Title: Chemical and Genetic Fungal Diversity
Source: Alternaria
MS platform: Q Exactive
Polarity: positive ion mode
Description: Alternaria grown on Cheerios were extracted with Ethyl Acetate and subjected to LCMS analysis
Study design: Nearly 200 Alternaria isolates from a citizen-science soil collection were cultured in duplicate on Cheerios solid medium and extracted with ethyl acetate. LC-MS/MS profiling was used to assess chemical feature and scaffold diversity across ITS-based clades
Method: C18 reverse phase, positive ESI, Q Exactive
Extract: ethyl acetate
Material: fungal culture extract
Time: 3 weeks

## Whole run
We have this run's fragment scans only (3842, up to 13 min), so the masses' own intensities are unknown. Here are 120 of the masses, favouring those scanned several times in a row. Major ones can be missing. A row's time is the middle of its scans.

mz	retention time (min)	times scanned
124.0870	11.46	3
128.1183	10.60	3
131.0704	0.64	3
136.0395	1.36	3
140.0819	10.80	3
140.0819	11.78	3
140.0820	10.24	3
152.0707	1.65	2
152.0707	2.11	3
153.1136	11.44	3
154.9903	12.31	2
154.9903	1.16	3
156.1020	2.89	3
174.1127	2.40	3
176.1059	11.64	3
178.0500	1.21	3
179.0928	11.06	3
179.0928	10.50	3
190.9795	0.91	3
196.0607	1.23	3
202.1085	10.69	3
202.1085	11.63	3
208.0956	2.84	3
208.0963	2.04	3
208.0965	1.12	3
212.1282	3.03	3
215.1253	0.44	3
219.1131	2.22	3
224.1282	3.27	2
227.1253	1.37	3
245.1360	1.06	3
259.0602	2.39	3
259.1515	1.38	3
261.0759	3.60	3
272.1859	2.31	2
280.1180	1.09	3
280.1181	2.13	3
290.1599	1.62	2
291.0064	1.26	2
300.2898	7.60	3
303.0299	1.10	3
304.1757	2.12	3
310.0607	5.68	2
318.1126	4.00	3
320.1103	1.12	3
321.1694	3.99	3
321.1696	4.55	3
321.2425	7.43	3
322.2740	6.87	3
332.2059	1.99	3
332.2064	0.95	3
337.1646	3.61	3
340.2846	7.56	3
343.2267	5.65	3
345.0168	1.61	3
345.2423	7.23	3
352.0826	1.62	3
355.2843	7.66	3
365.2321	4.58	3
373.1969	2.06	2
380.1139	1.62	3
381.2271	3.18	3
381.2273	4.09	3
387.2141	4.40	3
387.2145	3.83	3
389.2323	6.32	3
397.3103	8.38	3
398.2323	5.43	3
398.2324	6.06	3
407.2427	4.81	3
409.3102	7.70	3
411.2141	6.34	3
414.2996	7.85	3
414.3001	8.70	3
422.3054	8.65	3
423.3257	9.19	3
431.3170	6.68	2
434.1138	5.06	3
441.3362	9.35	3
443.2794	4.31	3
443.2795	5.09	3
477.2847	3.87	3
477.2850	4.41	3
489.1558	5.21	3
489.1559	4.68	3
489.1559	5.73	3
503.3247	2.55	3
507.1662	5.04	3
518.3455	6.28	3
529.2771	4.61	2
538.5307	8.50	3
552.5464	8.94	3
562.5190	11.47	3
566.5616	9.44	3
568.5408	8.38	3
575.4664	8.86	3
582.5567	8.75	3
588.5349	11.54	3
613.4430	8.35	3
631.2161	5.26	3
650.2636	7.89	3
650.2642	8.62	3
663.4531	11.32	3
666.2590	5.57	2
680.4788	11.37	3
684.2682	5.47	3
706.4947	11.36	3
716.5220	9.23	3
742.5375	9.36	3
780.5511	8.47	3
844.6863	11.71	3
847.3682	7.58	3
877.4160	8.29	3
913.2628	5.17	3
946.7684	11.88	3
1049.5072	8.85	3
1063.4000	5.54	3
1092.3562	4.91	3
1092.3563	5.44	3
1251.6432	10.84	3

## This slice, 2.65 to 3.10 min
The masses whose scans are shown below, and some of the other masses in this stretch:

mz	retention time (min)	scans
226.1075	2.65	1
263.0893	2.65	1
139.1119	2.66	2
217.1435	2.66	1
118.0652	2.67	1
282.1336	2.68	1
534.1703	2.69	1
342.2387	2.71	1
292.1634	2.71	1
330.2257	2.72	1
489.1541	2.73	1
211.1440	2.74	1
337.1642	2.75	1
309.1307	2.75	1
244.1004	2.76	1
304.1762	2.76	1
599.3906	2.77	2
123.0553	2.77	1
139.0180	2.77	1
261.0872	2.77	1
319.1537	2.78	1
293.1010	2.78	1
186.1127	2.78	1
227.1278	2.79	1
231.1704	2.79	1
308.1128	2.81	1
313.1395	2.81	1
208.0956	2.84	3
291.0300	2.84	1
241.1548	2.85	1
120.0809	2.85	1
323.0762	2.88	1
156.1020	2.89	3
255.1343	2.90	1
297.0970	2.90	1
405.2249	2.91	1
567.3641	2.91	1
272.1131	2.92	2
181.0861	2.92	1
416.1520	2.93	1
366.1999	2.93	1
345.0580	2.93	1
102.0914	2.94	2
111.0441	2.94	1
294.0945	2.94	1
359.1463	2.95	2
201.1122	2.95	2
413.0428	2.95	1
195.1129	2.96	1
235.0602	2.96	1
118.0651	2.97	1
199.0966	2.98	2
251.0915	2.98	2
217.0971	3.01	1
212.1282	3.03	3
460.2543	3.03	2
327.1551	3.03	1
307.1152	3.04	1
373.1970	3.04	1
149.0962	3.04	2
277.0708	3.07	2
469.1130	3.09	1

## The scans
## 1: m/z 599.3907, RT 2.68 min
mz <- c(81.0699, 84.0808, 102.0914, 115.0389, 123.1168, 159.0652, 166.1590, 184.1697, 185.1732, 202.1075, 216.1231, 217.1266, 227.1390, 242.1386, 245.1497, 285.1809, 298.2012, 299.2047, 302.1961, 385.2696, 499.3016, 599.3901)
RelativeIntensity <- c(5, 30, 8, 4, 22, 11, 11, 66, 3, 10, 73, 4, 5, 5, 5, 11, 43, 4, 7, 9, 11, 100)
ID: Best ion formula, uncertain: C31H55N2O9+.
Fragment ions:
81.0699 C6H9+
84.0808 C5H10N+
102.0914 C5H12NO+
115.0389 C5H7O3+
123.1168 C9H15+
159.0652 C7H11O4+
166.1590 C11H20N+
184.1697 C11H22NO+
202.1075 C9H16NO4+
216.1231 C10H18NO4+
227.1390 C11H19N2O3+
242.1386 C12H20NO4+
245.1497 C11H21N2O4+
285.1809 C14H25N2O4+
298.2012 C16H28NO4+
302.1961 C15H28NO5+
385.2696 C20H37N2O5+
499.3016 C25H43N2O8+
599.3901 C31H55N2O9+ precursor

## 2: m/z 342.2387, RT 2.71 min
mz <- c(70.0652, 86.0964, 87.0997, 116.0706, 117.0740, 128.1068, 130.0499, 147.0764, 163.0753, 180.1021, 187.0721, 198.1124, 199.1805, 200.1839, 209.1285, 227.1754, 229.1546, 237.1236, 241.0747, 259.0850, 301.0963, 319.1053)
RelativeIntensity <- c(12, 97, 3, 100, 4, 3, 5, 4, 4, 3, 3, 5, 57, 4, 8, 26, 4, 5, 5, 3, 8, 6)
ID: [M+H]+ of C17H31N3O4; a weak lead is Ile-Ile-Pro, CCC(C)C(N)C(=O)NC(C(=O)N1CCCC1C(=O)O)C(C)CC or something close to it. Likely class: Carboxylic acids and derivatives.
Possible structures for C17H31N3O4 [M+H]+ (probability):
Ile-Ile-Pro, CCC(C)C(N)C(=O)NC(C(=O)N1CCCC1C(=O)O)C(C)CC 0.25
Ile-Leu-Pro, CCC(C)C(N)C(=O)NC(CC(C)C)C(=O)N1CCCC1C(=O)O 0.08
Leu-Ile-Pro, CCC(C)C(NC(=O)C(N)CC(C)C)C(=O)N1CCCC1C(=O)O 0.05
Leu-Leu-Pro, CC(C)CC(N)C(=O)NC(CC(C)C)C(=O)N1CCCC1C(=O)O 0.05
other 0.57
Fragment ions:
70.0652 C4H8N+
86.0964 C5H12N+
116.0706 C5H10NO2+
130.0499 C5H8NO3+
163.0753 C10H11O2+
198.1124 C10H16NO3+
199.1805 C11H23N2O+
209.1285 C11H17N2O2+
227.1754 C12H23N2O2+
229.1546 C11H21N2O3+

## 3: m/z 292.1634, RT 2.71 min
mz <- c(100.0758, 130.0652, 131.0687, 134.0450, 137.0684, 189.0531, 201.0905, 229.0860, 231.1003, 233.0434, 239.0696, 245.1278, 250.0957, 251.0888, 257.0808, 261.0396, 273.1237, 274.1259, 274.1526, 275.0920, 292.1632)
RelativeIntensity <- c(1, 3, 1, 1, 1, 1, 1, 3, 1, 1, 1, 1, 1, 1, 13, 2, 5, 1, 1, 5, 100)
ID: Best ion formula, uncertain: C13H23N3NaO3+. Another ion of the same compound would help confirm this.

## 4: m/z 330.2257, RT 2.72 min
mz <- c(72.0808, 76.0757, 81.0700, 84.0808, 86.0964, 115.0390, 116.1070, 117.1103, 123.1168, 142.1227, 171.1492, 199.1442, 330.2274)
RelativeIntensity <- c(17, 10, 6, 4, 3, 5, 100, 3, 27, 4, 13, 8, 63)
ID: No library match. No formula scored well. By mass alone: 171.1492 C9H19N2O+, 123.1168 C9H15+, 116.1070 C6H14NO+, 115.0390 C5H7O3+, 81.0700 C6H9+, 76.0757 C3H10NO+, 72.0808 C4H10N+.

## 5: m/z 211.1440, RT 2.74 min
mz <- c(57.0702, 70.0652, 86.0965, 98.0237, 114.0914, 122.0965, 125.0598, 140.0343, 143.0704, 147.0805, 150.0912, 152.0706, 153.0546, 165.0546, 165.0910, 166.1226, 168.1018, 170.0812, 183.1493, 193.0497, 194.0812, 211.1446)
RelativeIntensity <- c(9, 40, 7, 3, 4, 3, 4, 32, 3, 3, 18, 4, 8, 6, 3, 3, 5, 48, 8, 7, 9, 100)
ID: Likely formula C11H18N2O2 ([M+H]+, ion C11H19N2O2+).

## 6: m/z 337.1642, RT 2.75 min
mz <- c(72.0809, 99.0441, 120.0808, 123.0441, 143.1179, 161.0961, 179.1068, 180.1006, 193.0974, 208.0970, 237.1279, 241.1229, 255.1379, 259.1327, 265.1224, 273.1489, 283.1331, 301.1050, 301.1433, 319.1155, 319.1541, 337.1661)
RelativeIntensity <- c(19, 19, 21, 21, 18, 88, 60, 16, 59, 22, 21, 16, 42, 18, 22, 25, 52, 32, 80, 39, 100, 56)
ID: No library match. No formula scored well. Precursor loses H2O to 319.1541, 2 H2O to 301.1433, 3 H2O to 283.1331, CH2O2 + H2O to 273.1489. By mass alone: 143.1179 C7H15N2O+, 123.0441 C7H7O2+, 120.0808 C8H10N+, 99.0441 C5H7O2+, 72.0809 C4H10N+. Possible markers: 120.0808 (phenylalanine immonium).

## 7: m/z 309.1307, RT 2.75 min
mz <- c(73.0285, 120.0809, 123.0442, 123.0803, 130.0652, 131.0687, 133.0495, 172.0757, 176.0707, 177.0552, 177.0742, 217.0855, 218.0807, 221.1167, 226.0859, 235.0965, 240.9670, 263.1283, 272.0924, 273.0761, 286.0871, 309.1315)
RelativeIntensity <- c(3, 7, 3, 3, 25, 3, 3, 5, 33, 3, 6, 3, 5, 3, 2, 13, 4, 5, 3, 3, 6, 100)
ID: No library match. No formula scored well. By mass alone: 133.0495 C5H9O4+, 130.0652 C9H8N+, 123.0803 C8H11O+, 123.0442 C7H7O2+, 120.0809 C8H10N+, 73.0285 C3H5O2+. Possible markers: 130.0652 (indole methylene), 120.0809 (phenylalanine immonium).

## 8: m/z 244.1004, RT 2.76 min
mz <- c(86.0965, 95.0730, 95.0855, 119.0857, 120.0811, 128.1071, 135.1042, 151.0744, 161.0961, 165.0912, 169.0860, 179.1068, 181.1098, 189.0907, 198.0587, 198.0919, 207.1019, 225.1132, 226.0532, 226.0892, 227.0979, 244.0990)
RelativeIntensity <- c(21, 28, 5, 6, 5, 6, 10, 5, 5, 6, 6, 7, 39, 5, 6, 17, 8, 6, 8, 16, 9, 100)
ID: Best ion formula, uncertain: C11H18NO3S+.
Fragment ions:
86.0965 C5H12N+
95.0855 C7H11+
119.0857 C9H11+
120.0811 C8H10N+
128.1071 C7H14NO+
135.1042 C9H13N+•
151.0744 C9H11O2+
161.0961 C11H13O+
165.0912 C10H13O2+
169.0860 C9H13O3+
179.1068 C11H15O2+
181.1098 C10H15NO2+•
198.0587 C9H12NO2S+
226.0892 C11H16NO2S+
227.0979 C11H17NO2S+•
244.0990 C11H18NO3S+ precursor

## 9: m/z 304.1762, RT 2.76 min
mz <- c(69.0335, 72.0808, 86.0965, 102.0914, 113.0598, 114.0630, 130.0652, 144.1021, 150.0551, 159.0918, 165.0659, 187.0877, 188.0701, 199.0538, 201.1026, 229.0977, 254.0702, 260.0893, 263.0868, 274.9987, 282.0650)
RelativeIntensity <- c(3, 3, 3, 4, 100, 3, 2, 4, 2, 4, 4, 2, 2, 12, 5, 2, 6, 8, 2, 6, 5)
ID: Tentatively C=C(C)C(=O)OCCOCCOCCOC(=O)C(=C)C (C14H22O6, [M+NH4]+). A better scan would help confirm this.
Possible structures for C14H22O6 [M+NH4]+ (probability):
C=C(C)C(=O)OCCOCCOCCOC(=O)C(=C)C 0.67
other 0.33
Fragment ions:
113.0598 C6H9O2+

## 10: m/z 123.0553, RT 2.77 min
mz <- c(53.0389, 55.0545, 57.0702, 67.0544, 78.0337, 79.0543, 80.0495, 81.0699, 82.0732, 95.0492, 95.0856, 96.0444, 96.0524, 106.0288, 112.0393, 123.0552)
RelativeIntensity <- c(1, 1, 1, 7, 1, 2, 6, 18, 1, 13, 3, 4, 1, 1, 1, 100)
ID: Composition C6H7N2O+; not identified further.

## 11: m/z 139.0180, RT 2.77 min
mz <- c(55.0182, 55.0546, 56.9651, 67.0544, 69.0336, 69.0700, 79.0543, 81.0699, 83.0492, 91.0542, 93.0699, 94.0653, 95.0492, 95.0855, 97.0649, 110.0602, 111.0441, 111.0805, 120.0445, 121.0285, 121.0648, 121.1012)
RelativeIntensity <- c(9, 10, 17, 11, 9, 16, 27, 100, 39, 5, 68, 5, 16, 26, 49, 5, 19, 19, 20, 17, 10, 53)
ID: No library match. No formula scored well.

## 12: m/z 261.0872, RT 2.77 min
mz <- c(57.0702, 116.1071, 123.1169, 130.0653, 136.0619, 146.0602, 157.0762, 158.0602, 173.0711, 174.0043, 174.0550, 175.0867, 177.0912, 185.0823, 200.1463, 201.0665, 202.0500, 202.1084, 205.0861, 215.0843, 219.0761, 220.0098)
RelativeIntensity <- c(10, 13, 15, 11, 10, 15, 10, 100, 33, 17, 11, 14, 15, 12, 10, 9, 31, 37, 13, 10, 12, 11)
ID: Likely formula C13H12N2O4 ([M+H]+, ion C13H13N2O4+).
Fragment ions:
130.0653 C9H8N+
146.0602 C9H8NO+
157.0762 C10H9N2+
158.0602 C10H8NO+
173.0711 C10H9N2O+
174.0550 C10H8NO2+
175.0867 C10H11N2O+
177.0912 C11H13O2+
201.0665 C11H9N2O2+
202.0500 C11H8NO3+
205.0861 C12H13O3+
219.0761 C11H11N2O3+

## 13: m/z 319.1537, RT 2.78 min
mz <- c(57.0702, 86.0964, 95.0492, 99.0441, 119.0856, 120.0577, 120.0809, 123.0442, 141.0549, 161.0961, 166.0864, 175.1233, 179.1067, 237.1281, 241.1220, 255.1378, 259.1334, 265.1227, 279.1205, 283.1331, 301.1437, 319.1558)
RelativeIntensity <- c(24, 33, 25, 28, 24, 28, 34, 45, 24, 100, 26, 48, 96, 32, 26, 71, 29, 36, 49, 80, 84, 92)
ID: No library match. No formula scored well. Precursor loses H2O to 301.1437, 2 H2O to 283.1331, 3 H2O to 265.1227, CH2O2 + H2O to 255.1378. By mass alone: 166.0864 C9H12NO2+, 141.0549 C7H9O3+, 123.0442 C7H7O2+, 120.0809 C8H10N+, 119.0856 C9H11+, 99.0441 C5H7O2+, 95.0492 C6H7O+, 86.0964 C5H12N+, 57.0702 C4H9+. Possible markers: 120.0809 (phenylalanine immonium), 86.0964 (leucine or isoleucine immonium).

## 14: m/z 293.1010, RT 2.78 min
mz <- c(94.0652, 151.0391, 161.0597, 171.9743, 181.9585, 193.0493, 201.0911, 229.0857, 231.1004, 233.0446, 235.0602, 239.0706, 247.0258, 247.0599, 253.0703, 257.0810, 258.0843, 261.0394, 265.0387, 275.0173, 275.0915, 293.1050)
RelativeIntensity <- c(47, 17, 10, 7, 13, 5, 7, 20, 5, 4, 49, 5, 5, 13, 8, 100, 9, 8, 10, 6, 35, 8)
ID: [M+H]+ of C15H16O6; probably Altenuene, COc1cc(O)c2c(c1)C1=CC(O)C(O)CC1(C)OC2=O or a near isomer.
Possible structures for C15H16O6 [M+H]+ (probability):
Altenuene, COc1cc(O)c2c(c1)C1=CC(O)C(O)CC1(C)OC2=O 0.47
other 0.53
Fragment ions:
151.0391 C8H7O3+
161.0597 C10H9O2+
193.0493 C10H9O4+
201.0911 C13H13O2+
229.0857 C14H13O3+
233.0446 C12H9O5+
235.0602 C12H11O5+
239.0706 C15H11O3+
247.0599 C13H11O5+
253.0703 C12H13O6+
257.0810 C15H13O4+
275.0915 C15H15O5+
293.1050 C15H17O6+ precursor

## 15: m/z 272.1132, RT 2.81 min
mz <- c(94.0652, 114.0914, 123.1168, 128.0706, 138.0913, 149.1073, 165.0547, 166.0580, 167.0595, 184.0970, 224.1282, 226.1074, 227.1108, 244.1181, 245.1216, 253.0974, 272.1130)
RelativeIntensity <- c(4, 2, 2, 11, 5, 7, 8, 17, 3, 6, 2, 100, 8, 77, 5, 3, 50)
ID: Best ion formula, uncertain: C12H18NO6+. A better scan would help confirm this.
Fragment ions:
128.0706 C6H10NO2+
138.0913 C8H12NO+
165.0547 C9H9O3+
184.0970 C9H14NO3+
226.1074 C11H16NO4+
244.1181 C11H18NO5+
272.1130 C12H18NO6+ precursor

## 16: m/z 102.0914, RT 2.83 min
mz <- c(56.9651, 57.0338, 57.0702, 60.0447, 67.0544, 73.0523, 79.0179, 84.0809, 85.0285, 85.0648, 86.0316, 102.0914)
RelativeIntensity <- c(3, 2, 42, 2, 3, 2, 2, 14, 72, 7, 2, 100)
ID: Composition C5H12NO+; not identified further.

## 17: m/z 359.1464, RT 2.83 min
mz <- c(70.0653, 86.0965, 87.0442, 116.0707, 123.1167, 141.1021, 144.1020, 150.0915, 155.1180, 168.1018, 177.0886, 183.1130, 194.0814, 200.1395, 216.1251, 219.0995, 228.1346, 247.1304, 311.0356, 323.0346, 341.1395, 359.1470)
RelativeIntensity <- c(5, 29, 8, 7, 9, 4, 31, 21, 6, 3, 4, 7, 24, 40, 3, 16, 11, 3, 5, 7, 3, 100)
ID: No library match. No formula scored well. By mass alone: 155.1180 C8H15N2O+, 150.0915 C9H12NO+, 144.1020 C7H14NO2+, 141.1021 C7H13N2O+, 123.1167 C9H15+, 116.0707 C5H10NO2+, 87.0442 C4H7O2+, 86.0965 C5H12N+, 70.0653 C4H8N+. Possible markers: 86.0965 (leucine or isoleucine immonium).

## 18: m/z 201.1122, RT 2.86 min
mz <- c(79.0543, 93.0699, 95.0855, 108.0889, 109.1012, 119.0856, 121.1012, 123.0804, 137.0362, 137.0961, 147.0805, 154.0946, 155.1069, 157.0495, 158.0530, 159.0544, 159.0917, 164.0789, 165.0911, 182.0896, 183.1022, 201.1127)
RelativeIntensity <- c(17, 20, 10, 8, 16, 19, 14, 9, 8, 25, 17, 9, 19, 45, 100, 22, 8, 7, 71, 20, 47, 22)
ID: Likely formula C10H16O4 ([M+H]+, ion C10H17O4+).
Fragment ions:
79.0543 C6H7+
93.0699 C7H9+
95.0855 C7H11+
109.1012 C8H13+
119.0856 C9H11+
121.1012 C9H13+
123.0804 C8H11O+
137.0961 C9H13O+
147.0805 C10H11O+
155.1069 C9H15O2+
157.0495 C7H9O4+
165.0911 C10H13O2+
183.1022 C10H15O3+
201.1127 C10H17O4+ precursor

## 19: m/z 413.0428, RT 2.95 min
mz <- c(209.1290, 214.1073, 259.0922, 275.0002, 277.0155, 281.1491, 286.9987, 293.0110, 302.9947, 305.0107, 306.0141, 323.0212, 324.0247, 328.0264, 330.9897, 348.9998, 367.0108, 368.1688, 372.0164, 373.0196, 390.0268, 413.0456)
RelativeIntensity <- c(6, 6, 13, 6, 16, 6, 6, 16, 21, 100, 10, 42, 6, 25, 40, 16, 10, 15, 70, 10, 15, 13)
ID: Reads as iron adduct ion (FeC18H17N2O6+).

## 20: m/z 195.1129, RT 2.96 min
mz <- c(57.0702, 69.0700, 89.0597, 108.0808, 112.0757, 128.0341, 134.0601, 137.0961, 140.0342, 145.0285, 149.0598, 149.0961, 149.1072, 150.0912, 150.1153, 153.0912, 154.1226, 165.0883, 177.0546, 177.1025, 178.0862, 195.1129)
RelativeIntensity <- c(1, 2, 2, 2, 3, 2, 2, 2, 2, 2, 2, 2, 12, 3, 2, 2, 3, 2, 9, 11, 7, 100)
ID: Likely formula C10H14N2O2 ([M+H]+, ion C10H15N2O2+).
Possible structures for C10H14N2O2 [M+H]+ (probability):
Laccarin, CC(O)=C1C(O)=NC2C1=NCCC2C 0.21
3-ethyl-4-(1H-imidazol-5-ylmethyl)oxolan-2-one, CCC1C(=O)OCC1Cc1cnc[nH]1 0.05
other 0.74
Fragment ions:
57.0702 C4H9+
69.0700 C5H9+
108.0808 C7H10N+
112.0757 C6H10NO+
134.0601 C8H8NO+
137.0961 C9H13O+
149.0598 C9H9O2+
149.1072 C9H13N2+
150.0912 C9H12NO+
150.1153 C9H14N2+•
153.0912 C9H13O2+
177.1025 C10H13N2O+
178.0862 C10H12NO2+
195.1129 C10H15N2O2+ precursor

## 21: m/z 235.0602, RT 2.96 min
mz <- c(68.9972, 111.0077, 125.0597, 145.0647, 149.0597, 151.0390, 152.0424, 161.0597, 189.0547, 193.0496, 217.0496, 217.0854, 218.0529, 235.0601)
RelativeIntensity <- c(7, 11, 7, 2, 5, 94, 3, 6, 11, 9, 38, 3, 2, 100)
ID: Likely formula C12H10O5 ([M+H]+, ion C12H11O5+).
Possible structures for C12H10O5 [M+H]+ (probability):
6-(2,4-dihydroxy-6-methylphenyl)-4-hydroxypyran-2-one, Cc1cc(O)cc(O)c1-c1cc(O)cc(=O)o1 0.21
3-acetyl-4,7-dihydroxy-5-methylchromen-2-one, CC(=O)c1c(O)c2c(C)cc(O)cc2oc1=O 0.12
6-[(3,5-dihydroxyphenyl)methyl]-4-hydroxypyran-2-one, O=c1cc(O)cc(Cc2cc(O)cc(O)c2)o1 0.03
other 0.64
Fragment ions:
68.9972 C3HO2+
111.0077 C5H3O3+
149.0597 C9H9O2+
151.0390 C8H7O3+
161.0597 C10H9O2+
189.0547 C11H9O3+
193.0496 C10H9O4+
217.0496 C12H9O4+
235.0601 C12H11O5+ precursor

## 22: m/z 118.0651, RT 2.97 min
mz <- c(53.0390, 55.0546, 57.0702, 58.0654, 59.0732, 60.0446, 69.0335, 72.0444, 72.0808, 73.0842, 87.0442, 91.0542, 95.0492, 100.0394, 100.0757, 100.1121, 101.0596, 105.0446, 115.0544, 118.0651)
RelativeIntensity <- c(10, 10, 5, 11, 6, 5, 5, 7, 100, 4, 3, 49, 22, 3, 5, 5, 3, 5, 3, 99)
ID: Best ion formula, uncertain: C8H8N+. May be an in-source fragment.

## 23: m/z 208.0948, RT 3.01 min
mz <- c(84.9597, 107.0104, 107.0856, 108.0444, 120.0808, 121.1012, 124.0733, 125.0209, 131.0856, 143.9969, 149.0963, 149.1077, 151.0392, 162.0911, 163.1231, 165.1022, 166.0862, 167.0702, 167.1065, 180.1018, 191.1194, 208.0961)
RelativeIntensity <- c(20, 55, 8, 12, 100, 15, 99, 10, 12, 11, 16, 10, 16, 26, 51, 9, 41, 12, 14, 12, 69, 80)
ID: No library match. No formula scored well. By mass alone: 107.0856 C8H11+.

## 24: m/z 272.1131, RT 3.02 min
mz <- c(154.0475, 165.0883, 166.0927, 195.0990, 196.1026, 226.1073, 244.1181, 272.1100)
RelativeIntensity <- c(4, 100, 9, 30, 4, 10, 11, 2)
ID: Best ion formula, uncertain: C12H18NO6+. A better scan would help confirm this. Some main peaks are unassigned, so the spectrum may be mixed.

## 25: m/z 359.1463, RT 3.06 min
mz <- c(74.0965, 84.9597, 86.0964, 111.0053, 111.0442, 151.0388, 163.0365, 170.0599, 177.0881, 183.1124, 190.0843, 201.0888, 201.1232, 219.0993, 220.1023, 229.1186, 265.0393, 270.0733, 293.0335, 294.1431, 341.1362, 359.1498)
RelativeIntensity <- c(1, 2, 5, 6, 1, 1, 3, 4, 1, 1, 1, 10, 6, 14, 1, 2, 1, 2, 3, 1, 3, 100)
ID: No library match. No formula scored well. Precursor loses H2O to 341.1362. By mass alone: 111.0442 C6H7O2+, 86.0964 C5H12N+, 74.0965 C4H12N+. Possible markers: 86.0964 (leucine or isoleucine immonium).

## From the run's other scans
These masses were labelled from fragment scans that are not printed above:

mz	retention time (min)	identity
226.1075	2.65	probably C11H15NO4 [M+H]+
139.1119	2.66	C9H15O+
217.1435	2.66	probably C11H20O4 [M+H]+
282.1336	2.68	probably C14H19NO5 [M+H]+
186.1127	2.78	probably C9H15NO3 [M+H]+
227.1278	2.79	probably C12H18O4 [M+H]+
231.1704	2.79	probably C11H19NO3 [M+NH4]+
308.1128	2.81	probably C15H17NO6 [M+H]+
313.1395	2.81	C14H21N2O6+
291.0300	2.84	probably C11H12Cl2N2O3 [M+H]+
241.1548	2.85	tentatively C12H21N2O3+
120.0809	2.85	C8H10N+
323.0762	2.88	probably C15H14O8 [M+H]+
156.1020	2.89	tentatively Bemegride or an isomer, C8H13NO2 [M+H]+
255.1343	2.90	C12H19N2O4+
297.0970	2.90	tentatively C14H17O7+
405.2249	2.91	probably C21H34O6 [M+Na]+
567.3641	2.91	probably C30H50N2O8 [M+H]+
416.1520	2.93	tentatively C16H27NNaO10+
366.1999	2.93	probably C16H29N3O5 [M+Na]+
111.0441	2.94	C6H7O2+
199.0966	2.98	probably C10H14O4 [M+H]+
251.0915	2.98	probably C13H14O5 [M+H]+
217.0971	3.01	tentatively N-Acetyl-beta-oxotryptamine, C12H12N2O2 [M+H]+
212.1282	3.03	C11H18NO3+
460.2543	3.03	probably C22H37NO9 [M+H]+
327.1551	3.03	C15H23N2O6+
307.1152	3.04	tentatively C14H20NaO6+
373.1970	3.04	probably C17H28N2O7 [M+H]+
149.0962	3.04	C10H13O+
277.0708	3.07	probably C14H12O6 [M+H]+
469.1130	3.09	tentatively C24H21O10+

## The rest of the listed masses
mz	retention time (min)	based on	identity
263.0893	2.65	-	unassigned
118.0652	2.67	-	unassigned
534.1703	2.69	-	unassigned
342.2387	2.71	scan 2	tentatively Ile-Ile-Pro or an isomer, C17H31N3O4 [M+H]+
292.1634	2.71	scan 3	tentatively C13H23N3NaO3+
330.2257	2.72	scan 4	unassigned
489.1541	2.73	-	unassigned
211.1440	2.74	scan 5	probably C11H18N2O2 [M+H]+
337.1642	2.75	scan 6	unassigned
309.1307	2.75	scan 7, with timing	probably [M+Na]+ of the molecule that gives 304.1762 (tentatively C=C(C)C(=O)OCCOCCOCCOC(=O)C(=C)C), usually a lab contaminant
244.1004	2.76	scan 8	tentatively C11H18NO3S+
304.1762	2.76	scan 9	tentatively C=C(C)C(=O)OCCOCCOCCOC(=O)C(=C)C, C14H22O6 [M+NH4]+, usually a lab contaminant
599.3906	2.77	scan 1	tentatively C31H55N2O9+
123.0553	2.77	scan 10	probably C6H7N2O+
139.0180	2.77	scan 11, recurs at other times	unassigned (perhaps background, or a peak's tail)
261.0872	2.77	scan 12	probably C13H12N2O4 [M+H]+
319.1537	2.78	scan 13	unassigned
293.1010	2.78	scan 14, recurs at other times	likely Altenuene or an isomer, C15H16O6 [M+H]+ (perhaps background, or a peak's tail)
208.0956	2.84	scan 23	unassigned
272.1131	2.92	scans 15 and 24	tentatively C12H18NO6+
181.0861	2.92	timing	probably [M+H-H2O]+ of the molecule that gives 199.0966 (C10H14O4)
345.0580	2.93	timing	probably [M+Na]+ of the molecule that gives 323.0762 (C15H14O8)
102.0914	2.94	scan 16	probably C5H12NO+
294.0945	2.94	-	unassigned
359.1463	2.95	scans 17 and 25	unassigned
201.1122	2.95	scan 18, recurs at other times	probably C10H16O4 [M+H]+ (perhaps background, or a peak's tail)
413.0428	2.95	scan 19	probably an iron adduct ion
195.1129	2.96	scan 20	probably C10H14N2O2 [M+H]+
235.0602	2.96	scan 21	probably C12H10O5 [M+H]+
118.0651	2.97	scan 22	tentatively C8H8N+

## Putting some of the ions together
- At 2.76 min, 2 masses probably come from one molecule, tentatively C=C(C)C(=O)OCCOCCOCCOC(=O)C(=C)C (C14H22O6), usually a lab contaminant: 304.1762 [M+NH4]+ and 309.1307 [M+Na]+.
- At 2.88 min, 2 masses probably come from one molecule, C15H14O8: 323.0762 [M+H]+ and 345.0580 [M+Na]+.
- At 2.98 min, 2 masses probably come from one molecule, C10H14O4: 199.0966 [M+H]+ and 181.0861 [M+H-H2O]+.